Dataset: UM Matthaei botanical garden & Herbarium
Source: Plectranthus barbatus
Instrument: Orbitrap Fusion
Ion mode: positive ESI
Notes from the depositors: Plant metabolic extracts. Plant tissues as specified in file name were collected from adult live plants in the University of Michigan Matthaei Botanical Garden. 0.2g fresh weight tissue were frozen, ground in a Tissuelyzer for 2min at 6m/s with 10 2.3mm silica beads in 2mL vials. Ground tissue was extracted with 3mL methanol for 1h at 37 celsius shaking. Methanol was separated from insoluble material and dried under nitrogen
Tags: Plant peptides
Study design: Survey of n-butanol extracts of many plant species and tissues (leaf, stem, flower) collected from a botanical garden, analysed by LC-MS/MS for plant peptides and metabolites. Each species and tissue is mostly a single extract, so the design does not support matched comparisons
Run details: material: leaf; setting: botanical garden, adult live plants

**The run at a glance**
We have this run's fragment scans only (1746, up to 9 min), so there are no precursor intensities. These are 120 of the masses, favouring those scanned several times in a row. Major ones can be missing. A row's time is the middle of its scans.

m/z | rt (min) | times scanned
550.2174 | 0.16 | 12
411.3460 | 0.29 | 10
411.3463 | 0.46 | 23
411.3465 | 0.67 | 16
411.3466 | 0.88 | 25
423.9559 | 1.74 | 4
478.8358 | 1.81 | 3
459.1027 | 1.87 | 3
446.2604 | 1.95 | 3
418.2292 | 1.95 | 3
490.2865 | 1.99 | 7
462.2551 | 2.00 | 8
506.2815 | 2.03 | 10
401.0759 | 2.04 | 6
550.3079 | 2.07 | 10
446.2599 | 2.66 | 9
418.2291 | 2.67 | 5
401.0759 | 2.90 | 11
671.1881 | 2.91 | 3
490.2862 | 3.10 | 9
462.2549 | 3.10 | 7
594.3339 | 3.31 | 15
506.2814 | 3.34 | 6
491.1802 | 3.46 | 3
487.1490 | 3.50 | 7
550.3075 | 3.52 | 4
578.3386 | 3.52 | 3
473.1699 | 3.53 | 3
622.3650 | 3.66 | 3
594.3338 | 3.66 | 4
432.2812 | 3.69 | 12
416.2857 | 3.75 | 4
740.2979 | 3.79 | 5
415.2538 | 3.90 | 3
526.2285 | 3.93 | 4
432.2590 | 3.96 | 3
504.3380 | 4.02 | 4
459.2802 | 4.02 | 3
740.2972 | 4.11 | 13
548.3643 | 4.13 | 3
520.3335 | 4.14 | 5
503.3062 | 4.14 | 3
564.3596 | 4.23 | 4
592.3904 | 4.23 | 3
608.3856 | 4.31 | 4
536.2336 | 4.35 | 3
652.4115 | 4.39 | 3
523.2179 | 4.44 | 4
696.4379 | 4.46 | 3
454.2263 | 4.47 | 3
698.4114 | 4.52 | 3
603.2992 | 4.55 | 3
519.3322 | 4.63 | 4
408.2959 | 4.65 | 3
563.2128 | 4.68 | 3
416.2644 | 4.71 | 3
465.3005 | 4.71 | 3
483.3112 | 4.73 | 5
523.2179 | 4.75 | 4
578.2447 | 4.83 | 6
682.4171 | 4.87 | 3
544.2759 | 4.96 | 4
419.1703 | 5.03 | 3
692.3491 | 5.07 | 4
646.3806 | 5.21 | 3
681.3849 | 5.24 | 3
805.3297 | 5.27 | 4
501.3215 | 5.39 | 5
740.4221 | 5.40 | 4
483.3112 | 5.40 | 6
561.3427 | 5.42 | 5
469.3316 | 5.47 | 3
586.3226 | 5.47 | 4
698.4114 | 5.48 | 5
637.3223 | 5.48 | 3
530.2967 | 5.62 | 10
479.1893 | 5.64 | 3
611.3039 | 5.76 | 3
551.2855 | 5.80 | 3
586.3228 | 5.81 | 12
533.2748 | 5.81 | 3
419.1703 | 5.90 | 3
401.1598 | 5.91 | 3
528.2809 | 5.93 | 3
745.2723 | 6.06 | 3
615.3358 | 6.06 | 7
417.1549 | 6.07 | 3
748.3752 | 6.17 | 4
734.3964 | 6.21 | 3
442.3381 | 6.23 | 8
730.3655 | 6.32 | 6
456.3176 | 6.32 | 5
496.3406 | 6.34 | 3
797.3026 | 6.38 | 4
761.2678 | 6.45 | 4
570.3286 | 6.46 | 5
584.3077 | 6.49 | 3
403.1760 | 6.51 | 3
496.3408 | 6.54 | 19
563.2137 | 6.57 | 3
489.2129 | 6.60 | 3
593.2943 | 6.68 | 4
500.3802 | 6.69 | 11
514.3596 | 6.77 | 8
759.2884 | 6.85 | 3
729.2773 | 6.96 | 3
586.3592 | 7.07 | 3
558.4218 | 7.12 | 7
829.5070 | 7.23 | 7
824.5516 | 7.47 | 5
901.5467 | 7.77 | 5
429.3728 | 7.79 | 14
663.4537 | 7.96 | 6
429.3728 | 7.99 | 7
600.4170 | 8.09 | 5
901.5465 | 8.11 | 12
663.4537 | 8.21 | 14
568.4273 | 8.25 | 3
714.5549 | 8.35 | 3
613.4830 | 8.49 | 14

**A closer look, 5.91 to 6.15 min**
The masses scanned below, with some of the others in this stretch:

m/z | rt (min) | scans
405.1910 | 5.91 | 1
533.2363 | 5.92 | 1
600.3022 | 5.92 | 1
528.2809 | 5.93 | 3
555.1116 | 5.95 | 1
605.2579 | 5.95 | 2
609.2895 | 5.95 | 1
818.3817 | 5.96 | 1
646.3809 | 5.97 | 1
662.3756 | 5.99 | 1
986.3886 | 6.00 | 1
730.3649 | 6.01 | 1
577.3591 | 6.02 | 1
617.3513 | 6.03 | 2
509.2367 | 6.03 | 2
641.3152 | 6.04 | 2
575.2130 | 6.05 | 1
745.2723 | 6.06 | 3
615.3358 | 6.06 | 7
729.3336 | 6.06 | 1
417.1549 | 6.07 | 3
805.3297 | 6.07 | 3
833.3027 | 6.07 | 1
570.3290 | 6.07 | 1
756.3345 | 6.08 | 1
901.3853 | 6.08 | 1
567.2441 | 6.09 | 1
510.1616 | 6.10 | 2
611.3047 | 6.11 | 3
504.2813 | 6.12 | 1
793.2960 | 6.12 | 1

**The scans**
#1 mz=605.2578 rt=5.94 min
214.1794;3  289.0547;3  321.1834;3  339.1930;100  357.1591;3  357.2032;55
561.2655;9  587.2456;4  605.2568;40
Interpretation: Composition C29H42NaO12+; not identified further. (p = 0.98). Class: Prenol lipids.
Annotated peaks:
m/z 605.2568 precursor
m/z 561.2655 C28H42NaO10+
m/z 357.2032 C20H30NaO4+
m/z 339.1930 C20H28NaO3+

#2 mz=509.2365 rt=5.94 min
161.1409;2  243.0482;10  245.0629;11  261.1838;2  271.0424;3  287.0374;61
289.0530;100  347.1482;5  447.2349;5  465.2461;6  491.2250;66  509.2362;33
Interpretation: Ion C24H38NaO10+, likely [M+Na]+ of C24H38O10; structure open. (p = 0.97).
Annotated peaks:
m/z 509.2362 precursor
m/z 491.2250 C24H36NaO9+
m/z 465.2461 C23H38NaO8+
m/z 447.2349 C23H36NaO7+
m/z 347.1482 C17H24NaO6+
m/z 289.0530 C9H14NaO9+
m/z 287.0374 C9H12NaO9+
m/z 245.0629 C8H14NaO7+
m/z 243.0482 C8H12NaO7+

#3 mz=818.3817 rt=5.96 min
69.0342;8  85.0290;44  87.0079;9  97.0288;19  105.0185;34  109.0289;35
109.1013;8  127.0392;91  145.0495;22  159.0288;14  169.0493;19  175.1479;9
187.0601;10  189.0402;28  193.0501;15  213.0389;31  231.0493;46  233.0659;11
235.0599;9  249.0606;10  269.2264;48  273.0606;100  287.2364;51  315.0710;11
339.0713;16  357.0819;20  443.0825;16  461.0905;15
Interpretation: Ion C38H60NO18+, likely [M+NH4]+ of C38H56O18; structure open. (p = 0.96).
Annotated peaks:
m/z 443.0825 C18H19O13+
m/z 357.0819 C15H17O10+
m/z 339.0713 C15H15O9+
m/z 315.0710 C13H15O9+
m/z 287.2364 C20H31O+
m/z 273.0606 C11H13O8+
m/z 269.2264 C20H29+
m/z 249.0606 C9H13O8+
m/z 235.0599 C12H11O5+
m/z 233.0659 C9H13O7+
m/z 231.0493 C9H11O7+
m/z 213.0389 C9H9O6+
m/z 193.0501 C10H9O4+
m/z 189.0402 C7H9O6+
m/z 187.0601 C8H11O5+
m/z 175.1479 C13H19+
m/z 169.0493 C8H9O4+
m/z 159.0288 C6H7O5+
m/z 145.0495 C6H9O4+
m/z 127.0392 C6H7O3+
m/z 109.1013 C8H13+
m/z 109.0289 C6H5O2+
m/z 105.0185 C3H5O4+
m/z 97.0288 C5H5O2+
m/z 87.0079 C3H3O3+
m/z 85.0290 C4H5O2+
m/z 69.0342 C4H5O+

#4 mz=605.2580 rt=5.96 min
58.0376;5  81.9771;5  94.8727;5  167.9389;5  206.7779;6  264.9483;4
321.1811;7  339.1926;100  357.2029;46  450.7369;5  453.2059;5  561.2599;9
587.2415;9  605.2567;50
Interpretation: Ion formula probably C29H42NaO12+. This ion alone may not settle the call. (p = 0.58).
Annotated peaks:
m/z 605.2567 precursor
m/z 357.2029 C20H30NaO4+
m/z 339.1926 C20H28NaO3+

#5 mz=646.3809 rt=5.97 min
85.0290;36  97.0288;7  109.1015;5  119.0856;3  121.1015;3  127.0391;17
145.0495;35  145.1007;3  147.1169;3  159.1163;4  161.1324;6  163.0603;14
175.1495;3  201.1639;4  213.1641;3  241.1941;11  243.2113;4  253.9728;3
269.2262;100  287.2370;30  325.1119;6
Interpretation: Ion C32H56NO12+, likely [M+NH4]+ of C32H52O12; structure open. (p = 0.99). Class: Prenol lipids.
Annotated peaks:
m/z 287.2370 C20H31O+
m/z 269.2262 C20H29+
m/z 243.2113 C18H27+
m/z 163.0603 C6H11O5+
m/z 161.1324 C12H17+
m/z 145.0495 C6H9O4+
m/z 127.0391 C6H7O3+
m/z 109.1015 C8H13+
m/z 97.0288 C5H5O2+
m/z 85.0290 C4H5O2+

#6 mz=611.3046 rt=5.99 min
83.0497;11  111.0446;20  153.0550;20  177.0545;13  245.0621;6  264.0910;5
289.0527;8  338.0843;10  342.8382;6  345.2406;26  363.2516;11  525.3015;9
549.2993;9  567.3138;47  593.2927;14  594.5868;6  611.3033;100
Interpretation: Ion formula probably C29H48NaO12+. (p = 0.88).
Annotated peaks:
m/z 611.3033 precursor
m/z 593.2927 C29H46NaO11+
m/z 567.3138 C28H48NaO10+
m/z 363.2516 C20H36NaO4+
m/z 345.2406 C20H34NaO3+
m/z 338.0843 C12H18O11+•
m/z 289.0527 C9H14NaO9+
m/z 177.0545 C10H9O3+
m/z 153.0550 C8H9O3+
m/z 111.0446 C6H7O2+
m/z 83.0497 C5H7O+

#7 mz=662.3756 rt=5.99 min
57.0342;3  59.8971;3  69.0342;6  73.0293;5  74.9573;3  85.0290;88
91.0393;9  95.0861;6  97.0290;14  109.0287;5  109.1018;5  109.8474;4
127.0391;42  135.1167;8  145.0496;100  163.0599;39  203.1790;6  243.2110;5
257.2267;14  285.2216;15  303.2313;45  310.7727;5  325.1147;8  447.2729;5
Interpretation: Ion C32H56NO13+, likely [M+NH4]+ of C32H52O13; structure open. (p = 0.97). Class: Prenol lipids.
Annotated peaks:
m/z 303.2313 C20H31O2+
m/z 285.2216 C20H29O+
m/z 257.2267 C19H29+
m/z 243.2110 C18H27+
m/z 203.1790 C15H23+
m/z 163.0599 C6H11O5+
m/z 145.0496 C6H9O4+
m/z 135.1167 C10H15+
m/z 127.0391 C6H7O3+
m/z 109.1018 C8H13+
m/z 109.0287 C6H5O2+
m/z 97.0290 C5H5O2+
m/z 95.0861 C7H11+
m/z 91.0393 C3H7O3+
m/z 85.0290 C4H5O2+
m/z 73.0293 C3H5O2+
m/z 69.0342 C4H5O+

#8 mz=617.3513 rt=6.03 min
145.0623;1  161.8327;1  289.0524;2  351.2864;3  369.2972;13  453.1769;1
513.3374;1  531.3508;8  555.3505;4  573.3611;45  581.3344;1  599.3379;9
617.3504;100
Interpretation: Ion C29H54NaO12+, likely [M+Na]+ of C29H54O12; structure open. (p = 0.76).
Annotated peaks:
m/z 617.3504 precursor
m/z 573.3611 C28H54NaO10+
m/z 555.3505 C28H52NaO9+
m/z 531.3508 C26H52NaO9+
m/z 369.2972 C20H42NaO4+
m/z 351.2864 C20H40NaO3+
m/z 289.0524 C9H14NaO9+

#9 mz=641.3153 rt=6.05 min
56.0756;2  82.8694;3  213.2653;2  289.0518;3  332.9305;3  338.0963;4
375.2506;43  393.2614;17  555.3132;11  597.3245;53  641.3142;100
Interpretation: Ion C30H50NaO13+, likely [M+Na]+ of C30H50O13; structure open. (p = 0.79).
Annotated peaks:
m/z 641.3142 precursor
m/z 597.3245 C29H50NaO11+
m/z 555.3132 C27H48NaO10+
m/z 393.2614 C21H38NaO5+
m/z 375.2506 C21H36NaO4+

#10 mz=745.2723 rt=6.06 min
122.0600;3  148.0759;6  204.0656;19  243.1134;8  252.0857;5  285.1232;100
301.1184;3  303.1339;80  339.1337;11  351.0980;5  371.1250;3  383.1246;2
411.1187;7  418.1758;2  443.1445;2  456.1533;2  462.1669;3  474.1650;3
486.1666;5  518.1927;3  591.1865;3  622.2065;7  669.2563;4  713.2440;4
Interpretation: Ion C38H41N4O12+, likely [M+H]+ of C38H40N4O12; structure open. (p = 0.80). Class: Tetrapyrroles and derivatives.
Candidates for C38H40N4O12 [M+H]+, with the chance of each:
COC(=O)C1C(=O)c2c([nH]c(Cc3[nH]c(C=O)c(C)c3CCOC(=O)CC(=O)O)c2C)C1c1[nH]c(C=C2NC(=O)C(C3CO3)=C2C)c(C)c1CCC(=O)O (in silico): 0.19
something else: 0.81
Annotated peaks:
m/z 713.2440 C37H37N4O11+
m/z 669.2563 C36H37N4O9+
m/z 486.1666 C27H24N3O6+
m/z 411.1187 C21H19N2O7+
m/z 351.0980 C19H15N2O5+
m/z 339.1337 C19H19N2O4+
m/z 303.1339 C16H19N2O4+
m/z 285.1232 C16H17N2O3+
m/z 243.1134 C14H15N2O2+
m/z 204.0656 C11H10NO3+
m/z 148.0759 C9H10NO+

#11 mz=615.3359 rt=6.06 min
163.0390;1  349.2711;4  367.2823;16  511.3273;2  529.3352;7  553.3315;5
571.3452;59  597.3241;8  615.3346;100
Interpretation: Ion C29H52NaO12+, likely [M+Na]+ of C29H52O12; structure open. (p = 0.87).
Annotated peaks:
m/z 615.3346 precursor
m/z 597.3241 C29H50NaO11+
m/z 571.3452 C28H52NaO10+
m/z 529.3352 C26H50NaO9+
m/z 367.2823 C20H40NaO4+
m/z 349.2711 C20H38NaO3+

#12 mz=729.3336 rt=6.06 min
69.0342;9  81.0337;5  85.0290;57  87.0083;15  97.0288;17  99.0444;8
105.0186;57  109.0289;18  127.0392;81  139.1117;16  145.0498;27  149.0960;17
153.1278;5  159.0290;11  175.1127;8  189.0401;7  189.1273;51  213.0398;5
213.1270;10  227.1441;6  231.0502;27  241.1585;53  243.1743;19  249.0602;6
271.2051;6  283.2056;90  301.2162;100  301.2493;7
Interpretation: Ion formula probably C35H53O16+. (p = 0.83). Class: Prenol lipids.
Annotated peaks:
m/z 301.2162 C20H29O2+
m/z 283.2056 C20H27O+
m/z 271.2051 C19H27O+
m/z 249.0602 C9H13O8+
m/z 243.1743 C17H23O+
m/z 241.1585 C17H21O+
m/z 231.0502 C9H11O7+
m/z 227.1441 C16H19O+
m/z 213.1270 C15H17O+
m/z 213.0398 C9H9O6+
m/z 189.1273 C13H17O+
m/z 189.0401 C7H9O6+
m/z 175.1127 C12H15O+
m/z 159.0290 C6H7O5+
m/z 153.1278 C10H17O+
m/z 149.0960 C10H13O+
m/z 145.0498 C6H9O4+
m/z 139.1117 C9H15O+
m/z 127.0392 C6H7O3+
m/z 109.0289 C6H5O2+
m/z 105.0186 C3H5O4+
m/z 99.0444 C5H7O2+
m/z 97.0288 C5H5O2+
m/z 87.0083 C3H3O3+
m/z 85.0290 C4H5O2+
m/z 81.0337 C5H5O+
m/z 69.0342 C4H5O+

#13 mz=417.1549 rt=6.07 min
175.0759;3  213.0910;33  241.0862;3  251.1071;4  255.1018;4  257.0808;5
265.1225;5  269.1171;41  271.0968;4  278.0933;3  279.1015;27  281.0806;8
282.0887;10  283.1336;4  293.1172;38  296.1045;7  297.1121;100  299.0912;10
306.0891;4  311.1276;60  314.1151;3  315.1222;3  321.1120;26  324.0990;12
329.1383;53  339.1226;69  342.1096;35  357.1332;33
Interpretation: Composition C22H25O8+; not identified further. (p = 1.00).
Annotated peaks:
m/z 357.1332 C20H21O6+
m/z 342.1096 C19H18O6+•
m/z 339.1226 C20H19O5+
m/z 329.1383 C19H21O5+
m/z 324.0990 C19H16O5+•
m/z 321.1120 C20H17O4+
m/z 311.1276 C19H19O4+
m/z 299.0912 C17H15O5+
m/z 297.1121 C18H17O4+
m/z 293.1172 C19H17O3+
m/z 283.1336 C18H19O3+
m/z 282.0887 C17H14O4+•
m/z 281.0806 C17H13O4+
m/z 279.1015 C18H15O3+
m/z 269.1171 C17H17O3+
m/z 265.1225 C18H17O2+
m/z 257.0808 C15H13O4+
m/z 251.1071 C17H15O2+
m/z 213.0910 C14H13O2+

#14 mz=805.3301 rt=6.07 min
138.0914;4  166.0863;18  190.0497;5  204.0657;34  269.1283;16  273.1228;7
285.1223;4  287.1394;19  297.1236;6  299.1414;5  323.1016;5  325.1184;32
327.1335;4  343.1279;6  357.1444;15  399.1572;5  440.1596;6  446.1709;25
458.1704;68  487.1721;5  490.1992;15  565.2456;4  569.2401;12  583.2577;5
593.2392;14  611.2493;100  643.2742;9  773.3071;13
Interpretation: [M+H]+, C41H48N4O13, C=CC1=C(C)C(=Cc2[nH]c(C3c4[nH]c(Cc5[nH]c(C=O)c(C)c5CCOC5OC(CO)C(O)C(O)C5O)c(C)c4C(=O)C3C(=O)OC)c(CCC(=O)O)c2C)NC1=O, Ep-PxB-5 [level 2] Isomers are not excluded.
Annotated peaks:
m/z 487.1721 C24H27N2O9+
m/z 458.1704 C26H24N3O5+
m/z 446.1709 C25H24N3O5+
m/z 440.1596 C26H22N3O4+
m/z 357.1444 C19H21N2O5+
m/z 327.1335 C18H19N2O4+
m/z 325.1184 C18H17N2O4+
m/z 297.1236 C17H17N2O3+
m/z 287.1394 C16H19N2O3+
m/z 273.1228 C15H17N2O3+
m/z 269.1283 C16H17N2O2+
m/z 204.0657 C11H10NO3+
m/z 190.0497 C10H8NO3+
m/z 166.0863 C9H12NO2+
m/z 138.0914 C8H12NO+

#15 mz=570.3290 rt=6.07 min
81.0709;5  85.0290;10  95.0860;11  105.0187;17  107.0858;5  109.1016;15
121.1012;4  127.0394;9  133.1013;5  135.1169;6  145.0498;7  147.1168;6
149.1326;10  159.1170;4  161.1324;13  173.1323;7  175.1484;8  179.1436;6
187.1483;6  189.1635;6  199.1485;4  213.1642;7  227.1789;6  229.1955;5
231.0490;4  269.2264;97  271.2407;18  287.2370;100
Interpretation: Ion formula probably C29H48NO10+. This ion alone may not settle the call. (p = 0.56).
Annotated peaks:
m/z 287.2370 C20H31O+
m/z 269.2264 C20H29+
m/z 229.1955 C17H25+
m/z 227.1789 C17H23+
m/z 213.1642 C16H21+
m/z 199.1485 C15H19+
m/z 189.1635 C14H21+
m/z 187.1483 C14H19+
m/z 179.1436 C12H19O+
m/z 175.1484 C13H19+
m/z 173.1323 C13H17+
m/z 161.1324 C12H17+
m/z 159.1170 C12H15+
m/z 149.1326 C11H17+
m/z 147.1168 C11H15+
m/z 145.0498 C6H9O4+
m/z 135.1169 C10H15+
m/z 133.1013 C10H13+
m/z 127.0394 C6H7O3+
m/z 109.1016 C8H13+
m/z 107.0858 C8H11+
m/z 105.0187 C3H5O4+
m/z 95.0860 C7H11+
m/z 85.0290 C4H5O2+
m/z 81.0709 C6H9+

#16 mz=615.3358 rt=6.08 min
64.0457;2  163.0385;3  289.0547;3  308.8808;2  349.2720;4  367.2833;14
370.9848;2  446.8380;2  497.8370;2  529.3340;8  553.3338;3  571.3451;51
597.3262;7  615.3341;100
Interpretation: Ion C29H52NaO12+, likely [M+Na]+ of C29H52O12; structure open. (p = 0.86).
Annotated peaks:
m/z 615.3341 precursor
m/z 597.3262 C29H50NaO11+
m/z 571.3451 C28H52NaO10+
m/z 553.3338 C28H50NaO9+
m/z 529.3340 C26H50NaO9+
m/z 367.2833 C20H40NaO4+
m/z 349.2720 C20H38NaO3+
m/z 289.0547 C11H13O9+
m/z 163.0385 C9H7O3+

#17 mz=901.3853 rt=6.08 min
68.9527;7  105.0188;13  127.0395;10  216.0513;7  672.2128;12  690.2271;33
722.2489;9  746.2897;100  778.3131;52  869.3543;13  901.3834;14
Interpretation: Small ions: 127.0395 C6H7O3+, 105.0188 C3H5O4+.

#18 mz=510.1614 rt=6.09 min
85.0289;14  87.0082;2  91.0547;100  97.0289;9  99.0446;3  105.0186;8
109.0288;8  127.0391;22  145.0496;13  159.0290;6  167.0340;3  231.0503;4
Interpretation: Ion C23H28NO12+, likely [M+NH4]+ of C23H24O12; structure open. (p = 1.00).
Annotated peaks:
m/z 159.0290 C6H7O5+
m/z 145.0496 C6H9O4+
m/z 127.0391 C6H7O3+
m/z 109.0288 C6H5O2+
m/z 105.0186 C3H5O4+
m/z 97.0289 C5H5O2+
m/z 91.0547 C7H7+
m/z 85.0289 C4H5O2+

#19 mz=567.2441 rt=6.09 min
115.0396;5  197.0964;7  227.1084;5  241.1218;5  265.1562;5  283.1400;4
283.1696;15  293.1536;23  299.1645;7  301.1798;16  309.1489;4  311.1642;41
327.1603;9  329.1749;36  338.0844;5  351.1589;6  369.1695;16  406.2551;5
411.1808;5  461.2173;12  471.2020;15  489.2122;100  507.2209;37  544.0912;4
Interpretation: Ion C28H39O12+, likely [M+H]+ of C28H38O12; structure open. (p = 0.74).
Candidates for C28H38O12 [M+H]+, with the chance of each:
CC(=O)OC1CC2(O)C(O)C3C4(OC(C)=O)COC4CC(OC(C)=O)C3(C)C(=O)C(OC(C)=O)C(=C1C)C2(C)C: 0.29
CC(=O)OC1CCC(C)(C)C2C(O)C3(O)OCC12C1CCC2C(O)C13C1(O)OC3C4COC5(O)C(CC21C35O)O4: 0.05
something else: 0.66
Annotated peaks:
m/z 489.2122 C26H33O9+
m/z 471.2020 C26H31O8+
m/z 461.2173 C25H33O8+
m/z 369.1695 C22H25O5+
m/z 329.1749 C20H25O4+
m/z 327.1603 C20H23O4+
m/z 311.1642 C20H23O3+
m/z 309.1489 C20H21O3+
m/z 301.1798 C19H25O3+
m/z 299.1645 C19H23O3+
m/z 293.1536 C20H21O2+
m/z 283.1696 C19H23O2+
m/z 241.1218 C16H17O2+
m/z 197.0964 C14H13O+
m/z 115.0396 C5H7O3+

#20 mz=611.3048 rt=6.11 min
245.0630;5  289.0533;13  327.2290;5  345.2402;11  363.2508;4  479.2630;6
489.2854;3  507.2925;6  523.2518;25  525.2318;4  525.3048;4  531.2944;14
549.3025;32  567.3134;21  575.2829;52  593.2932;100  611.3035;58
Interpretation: Ion C29H48NaO12+, likely [M+Na]+ of C29H48O12; structure open. (p = 0.96). Class: Prenol lipids.
Annotated peaks:
m/z 611.3035 precursor
m/z 593.2932 C29H46NaO11+
m/z 567.3134 C28H48NaO10+
m/z 549.3025 C28H46NaO9+
m/z 531.2944 C28H44NaO8+
m/z 523.2518 C25H40NaO10+
m/z 507.2925 C26H44NaO8+
m/z 479.2630 C24H40NaO8+
m/z 363.2508 C20H36NaO4+
m/z 345.2402 C20H34NaO3+
m/z 327.2290 C20H32NaO2+
m/z 289.0533 C9H14NaO9+
m/z 245.0630 C8H14NaO7+

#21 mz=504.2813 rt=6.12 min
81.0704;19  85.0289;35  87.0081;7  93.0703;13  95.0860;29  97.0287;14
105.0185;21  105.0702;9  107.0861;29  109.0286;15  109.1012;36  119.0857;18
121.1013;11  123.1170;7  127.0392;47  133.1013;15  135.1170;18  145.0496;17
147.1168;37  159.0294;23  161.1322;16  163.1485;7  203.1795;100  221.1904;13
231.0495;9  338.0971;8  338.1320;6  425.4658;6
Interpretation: Ion C24H42NO10+, likely [M+NH4]+ of C24H38O10; structure open. (p = 0.99). Class: Prenol lipids.
Annotated peaks:
m/z 231.0495 C9H11O7+
m/z 221.1904 C15H25O+
m/z 203.1795 C15H23+
m/z 163.1485 C12H19+
m/z 161.1322 C12H17+
m/z 159.0294 C6H7O5+
m/z 147.1168 C11H15+
m/z 145.0496 C6H9O4+
m/z 135.1170 C10H15+
m/z 133.1013 C10H13+
m/z 127.0392 C6H7O3+
m/z 123.1170 C9H15+
m/z 121.1013 C9H13+
m/z 119.0857 C9H11+
m/z 109.1012 C8H13+
m/z 109.0286 C6H5O2+
m/z 107.0861 C8H11+
m/z 105.0702 C8H9+
m/z 105.0185 C3H5O4+
m/z 97.0287 C5H5O2+
m/z 95.0860 C7H11+
m/z 93.0703 C7H9+
m/z 87.0081 C3H3O3+
m/z 85.0289 C4H5O2+
m/z 81.0704 C6H9+

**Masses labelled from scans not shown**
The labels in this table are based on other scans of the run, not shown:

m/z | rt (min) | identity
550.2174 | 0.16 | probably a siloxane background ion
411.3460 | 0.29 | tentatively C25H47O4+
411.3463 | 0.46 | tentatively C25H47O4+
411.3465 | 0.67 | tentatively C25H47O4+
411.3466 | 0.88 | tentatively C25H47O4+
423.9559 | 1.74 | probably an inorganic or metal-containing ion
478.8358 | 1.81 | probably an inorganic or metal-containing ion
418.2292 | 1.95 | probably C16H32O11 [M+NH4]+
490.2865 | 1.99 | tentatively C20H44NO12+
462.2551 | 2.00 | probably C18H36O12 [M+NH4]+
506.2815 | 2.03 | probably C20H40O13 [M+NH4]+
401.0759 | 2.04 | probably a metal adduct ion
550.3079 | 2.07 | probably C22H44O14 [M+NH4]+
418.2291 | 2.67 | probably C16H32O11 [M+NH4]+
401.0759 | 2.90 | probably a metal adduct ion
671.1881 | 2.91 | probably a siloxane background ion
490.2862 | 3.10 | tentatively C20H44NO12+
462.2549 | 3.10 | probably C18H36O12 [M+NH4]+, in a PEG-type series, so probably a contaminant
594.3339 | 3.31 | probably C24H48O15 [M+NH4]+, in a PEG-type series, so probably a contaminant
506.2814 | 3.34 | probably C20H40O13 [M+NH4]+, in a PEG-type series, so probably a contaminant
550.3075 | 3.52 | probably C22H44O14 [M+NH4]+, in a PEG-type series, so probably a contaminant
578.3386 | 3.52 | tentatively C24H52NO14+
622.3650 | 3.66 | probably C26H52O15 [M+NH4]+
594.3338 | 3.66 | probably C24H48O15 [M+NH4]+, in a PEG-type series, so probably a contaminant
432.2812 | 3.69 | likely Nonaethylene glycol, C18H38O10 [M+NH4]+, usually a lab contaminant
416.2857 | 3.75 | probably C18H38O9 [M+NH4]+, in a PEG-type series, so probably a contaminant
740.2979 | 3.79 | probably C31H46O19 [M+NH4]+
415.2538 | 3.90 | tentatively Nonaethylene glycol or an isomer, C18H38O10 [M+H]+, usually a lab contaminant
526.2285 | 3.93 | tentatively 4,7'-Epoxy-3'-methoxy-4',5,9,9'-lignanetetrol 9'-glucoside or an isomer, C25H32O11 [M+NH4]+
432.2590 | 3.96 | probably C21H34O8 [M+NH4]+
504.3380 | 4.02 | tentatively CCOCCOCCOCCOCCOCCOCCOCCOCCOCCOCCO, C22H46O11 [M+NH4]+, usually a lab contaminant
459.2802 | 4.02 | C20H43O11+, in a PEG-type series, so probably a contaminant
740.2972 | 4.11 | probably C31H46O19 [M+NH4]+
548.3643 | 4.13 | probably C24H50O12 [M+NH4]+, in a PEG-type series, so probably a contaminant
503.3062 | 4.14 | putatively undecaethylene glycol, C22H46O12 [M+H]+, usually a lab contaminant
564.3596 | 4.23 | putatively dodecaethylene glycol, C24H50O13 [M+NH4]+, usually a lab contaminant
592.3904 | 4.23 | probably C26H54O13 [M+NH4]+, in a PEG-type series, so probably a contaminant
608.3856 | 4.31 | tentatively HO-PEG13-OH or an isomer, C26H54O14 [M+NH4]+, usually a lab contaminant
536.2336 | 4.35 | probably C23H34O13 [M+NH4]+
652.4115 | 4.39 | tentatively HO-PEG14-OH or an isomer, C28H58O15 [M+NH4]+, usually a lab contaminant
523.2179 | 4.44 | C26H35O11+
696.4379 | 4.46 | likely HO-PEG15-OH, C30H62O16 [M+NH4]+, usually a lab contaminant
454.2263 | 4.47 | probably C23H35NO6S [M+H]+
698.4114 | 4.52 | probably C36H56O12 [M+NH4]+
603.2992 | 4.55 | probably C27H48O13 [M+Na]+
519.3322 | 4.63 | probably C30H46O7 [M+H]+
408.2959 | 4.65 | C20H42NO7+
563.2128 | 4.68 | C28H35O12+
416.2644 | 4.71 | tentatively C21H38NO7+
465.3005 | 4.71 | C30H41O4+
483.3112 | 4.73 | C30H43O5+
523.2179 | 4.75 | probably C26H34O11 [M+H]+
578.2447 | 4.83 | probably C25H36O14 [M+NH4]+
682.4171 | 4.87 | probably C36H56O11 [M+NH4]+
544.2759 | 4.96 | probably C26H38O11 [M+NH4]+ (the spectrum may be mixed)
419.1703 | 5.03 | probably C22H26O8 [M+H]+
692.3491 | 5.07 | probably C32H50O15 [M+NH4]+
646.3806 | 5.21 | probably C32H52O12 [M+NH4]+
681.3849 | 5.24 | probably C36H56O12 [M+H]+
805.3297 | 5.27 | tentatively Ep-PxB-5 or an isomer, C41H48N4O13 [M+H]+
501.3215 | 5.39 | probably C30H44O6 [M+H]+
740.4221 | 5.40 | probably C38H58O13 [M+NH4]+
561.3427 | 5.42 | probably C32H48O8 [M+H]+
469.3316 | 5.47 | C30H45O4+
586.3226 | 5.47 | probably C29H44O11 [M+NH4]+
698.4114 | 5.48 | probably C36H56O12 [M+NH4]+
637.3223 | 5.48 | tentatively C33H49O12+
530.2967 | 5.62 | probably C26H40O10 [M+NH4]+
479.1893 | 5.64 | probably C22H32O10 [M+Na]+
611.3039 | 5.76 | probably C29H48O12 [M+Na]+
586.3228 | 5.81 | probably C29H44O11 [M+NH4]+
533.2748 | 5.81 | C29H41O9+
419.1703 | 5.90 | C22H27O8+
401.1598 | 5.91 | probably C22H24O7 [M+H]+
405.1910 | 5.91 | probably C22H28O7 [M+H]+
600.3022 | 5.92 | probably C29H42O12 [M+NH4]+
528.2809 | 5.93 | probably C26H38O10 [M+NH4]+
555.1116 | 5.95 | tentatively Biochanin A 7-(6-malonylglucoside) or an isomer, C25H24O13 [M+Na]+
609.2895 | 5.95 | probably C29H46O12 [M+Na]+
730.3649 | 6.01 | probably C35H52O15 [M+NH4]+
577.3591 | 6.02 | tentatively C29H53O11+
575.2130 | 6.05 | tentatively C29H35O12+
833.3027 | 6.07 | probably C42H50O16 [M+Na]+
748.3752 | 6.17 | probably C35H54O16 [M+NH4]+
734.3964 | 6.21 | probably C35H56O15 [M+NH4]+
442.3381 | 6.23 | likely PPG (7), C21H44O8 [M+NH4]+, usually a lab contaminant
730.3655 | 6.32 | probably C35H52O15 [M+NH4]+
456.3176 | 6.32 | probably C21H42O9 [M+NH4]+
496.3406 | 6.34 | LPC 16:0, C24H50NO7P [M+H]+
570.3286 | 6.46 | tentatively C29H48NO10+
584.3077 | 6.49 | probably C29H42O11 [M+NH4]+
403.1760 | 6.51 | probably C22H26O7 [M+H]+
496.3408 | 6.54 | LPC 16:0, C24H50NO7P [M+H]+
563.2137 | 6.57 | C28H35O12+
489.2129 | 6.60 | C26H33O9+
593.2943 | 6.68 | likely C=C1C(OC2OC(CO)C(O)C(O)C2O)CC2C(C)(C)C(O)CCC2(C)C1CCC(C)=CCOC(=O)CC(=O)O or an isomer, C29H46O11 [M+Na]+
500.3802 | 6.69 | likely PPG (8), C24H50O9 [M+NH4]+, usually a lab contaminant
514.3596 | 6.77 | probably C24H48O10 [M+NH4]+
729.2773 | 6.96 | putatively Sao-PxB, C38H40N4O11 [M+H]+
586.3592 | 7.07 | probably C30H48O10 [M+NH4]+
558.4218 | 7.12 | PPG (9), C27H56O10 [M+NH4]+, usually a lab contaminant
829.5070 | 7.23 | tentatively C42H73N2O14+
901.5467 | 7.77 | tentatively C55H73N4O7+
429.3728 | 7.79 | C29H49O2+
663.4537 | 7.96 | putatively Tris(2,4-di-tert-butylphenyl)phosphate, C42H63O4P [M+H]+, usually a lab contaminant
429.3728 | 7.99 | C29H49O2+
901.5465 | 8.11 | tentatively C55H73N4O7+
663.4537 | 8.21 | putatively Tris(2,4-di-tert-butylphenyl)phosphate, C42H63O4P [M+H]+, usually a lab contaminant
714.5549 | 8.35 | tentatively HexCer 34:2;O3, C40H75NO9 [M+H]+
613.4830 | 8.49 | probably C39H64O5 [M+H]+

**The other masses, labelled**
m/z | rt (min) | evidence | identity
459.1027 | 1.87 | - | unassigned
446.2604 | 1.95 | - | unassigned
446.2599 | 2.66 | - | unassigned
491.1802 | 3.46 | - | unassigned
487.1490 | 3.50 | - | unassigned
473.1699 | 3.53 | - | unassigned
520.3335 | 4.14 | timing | probably [M+NH4]+ of the molecule that gives 503.3062 (putatively undecaethylene glycol), usually a lab contaminant
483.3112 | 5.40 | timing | probably [M+H-H2O]+ of the molecule that gives 501.3215 (C30H44O6)
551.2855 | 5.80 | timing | probably [M+H-H2O]+ of the molecule that gives 586.3228 (C29H44O11)
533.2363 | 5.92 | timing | probably [M+Na]+ of the molecule that gives 528.2809 (C26H38O10)
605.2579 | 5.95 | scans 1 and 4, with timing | probably [M+Na]+ of the molecule that gives 600.3022 (C29H42O12)
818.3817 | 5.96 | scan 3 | probably C38H56O18 [M+NH4]+
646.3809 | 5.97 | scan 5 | probably C32H52O12 [M+NH4]+
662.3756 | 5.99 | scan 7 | probably C32H52O13 [M+NH4]+
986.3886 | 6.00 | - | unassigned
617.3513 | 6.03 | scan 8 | probably C29H54O12 [M+Na]+
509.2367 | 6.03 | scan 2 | probably C24H38O10 [M+Na]+
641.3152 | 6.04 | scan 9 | probably C30H50O13 [M+Na]+
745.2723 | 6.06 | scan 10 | probably C38H40N4O12 [M+H]+
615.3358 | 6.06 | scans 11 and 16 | probably C29H52O12 [M+Na]+
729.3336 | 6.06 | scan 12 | tentatively C35H53O16+
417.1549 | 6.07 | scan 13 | C22H25O8+
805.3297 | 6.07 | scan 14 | putatively Ep-PxB-5 or an isomer, C41H48N4O13 [M+H]+
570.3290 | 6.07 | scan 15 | tentatively C29H48NO10+
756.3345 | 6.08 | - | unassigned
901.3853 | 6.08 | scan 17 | unassigned
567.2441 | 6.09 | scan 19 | probably C28H38O12 [M+H]+
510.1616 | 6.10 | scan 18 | probably C23H24O12 [M+NH4]+
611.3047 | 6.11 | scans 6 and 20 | probably C29H48O12 [M+Na]+
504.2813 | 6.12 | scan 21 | probably C24H38O10 [M+NH4]+
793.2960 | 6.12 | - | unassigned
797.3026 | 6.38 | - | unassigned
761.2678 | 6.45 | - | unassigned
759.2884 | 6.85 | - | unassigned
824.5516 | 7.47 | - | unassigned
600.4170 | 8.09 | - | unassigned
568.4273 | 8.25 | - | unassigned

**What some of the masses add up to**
- At 4.14 min, 2 masses probably come from one molecule, putatively undecaethylene glycol (C22H46O12), usually a lab contaminant: 503.3062 [M+H]+ and 520.3335 [M+NH4]+.
- At 5.39 min, 2 masses probably come from one molecule, C30H44O6: 501.3215 [M+H]+ and 483.3112 [M+H-H2O]+.
- At 5.81 min, 2 masses probably come from one molecule, C29H44O11: 586.3228 [M+NH4]+ and 551.2855 [M+H-H2O]+.
- At 5.92 min, 2 masses probably come from one molecule, C29H42O12: 600.3022 [M+NH4]+ and 605.2579 [M+Na]+.
- At 5.93 min, 2 masses probably come from one molecule, C26H38O10: 528.2809 [M+NH4]+ and 533.2363 [M+Na]+.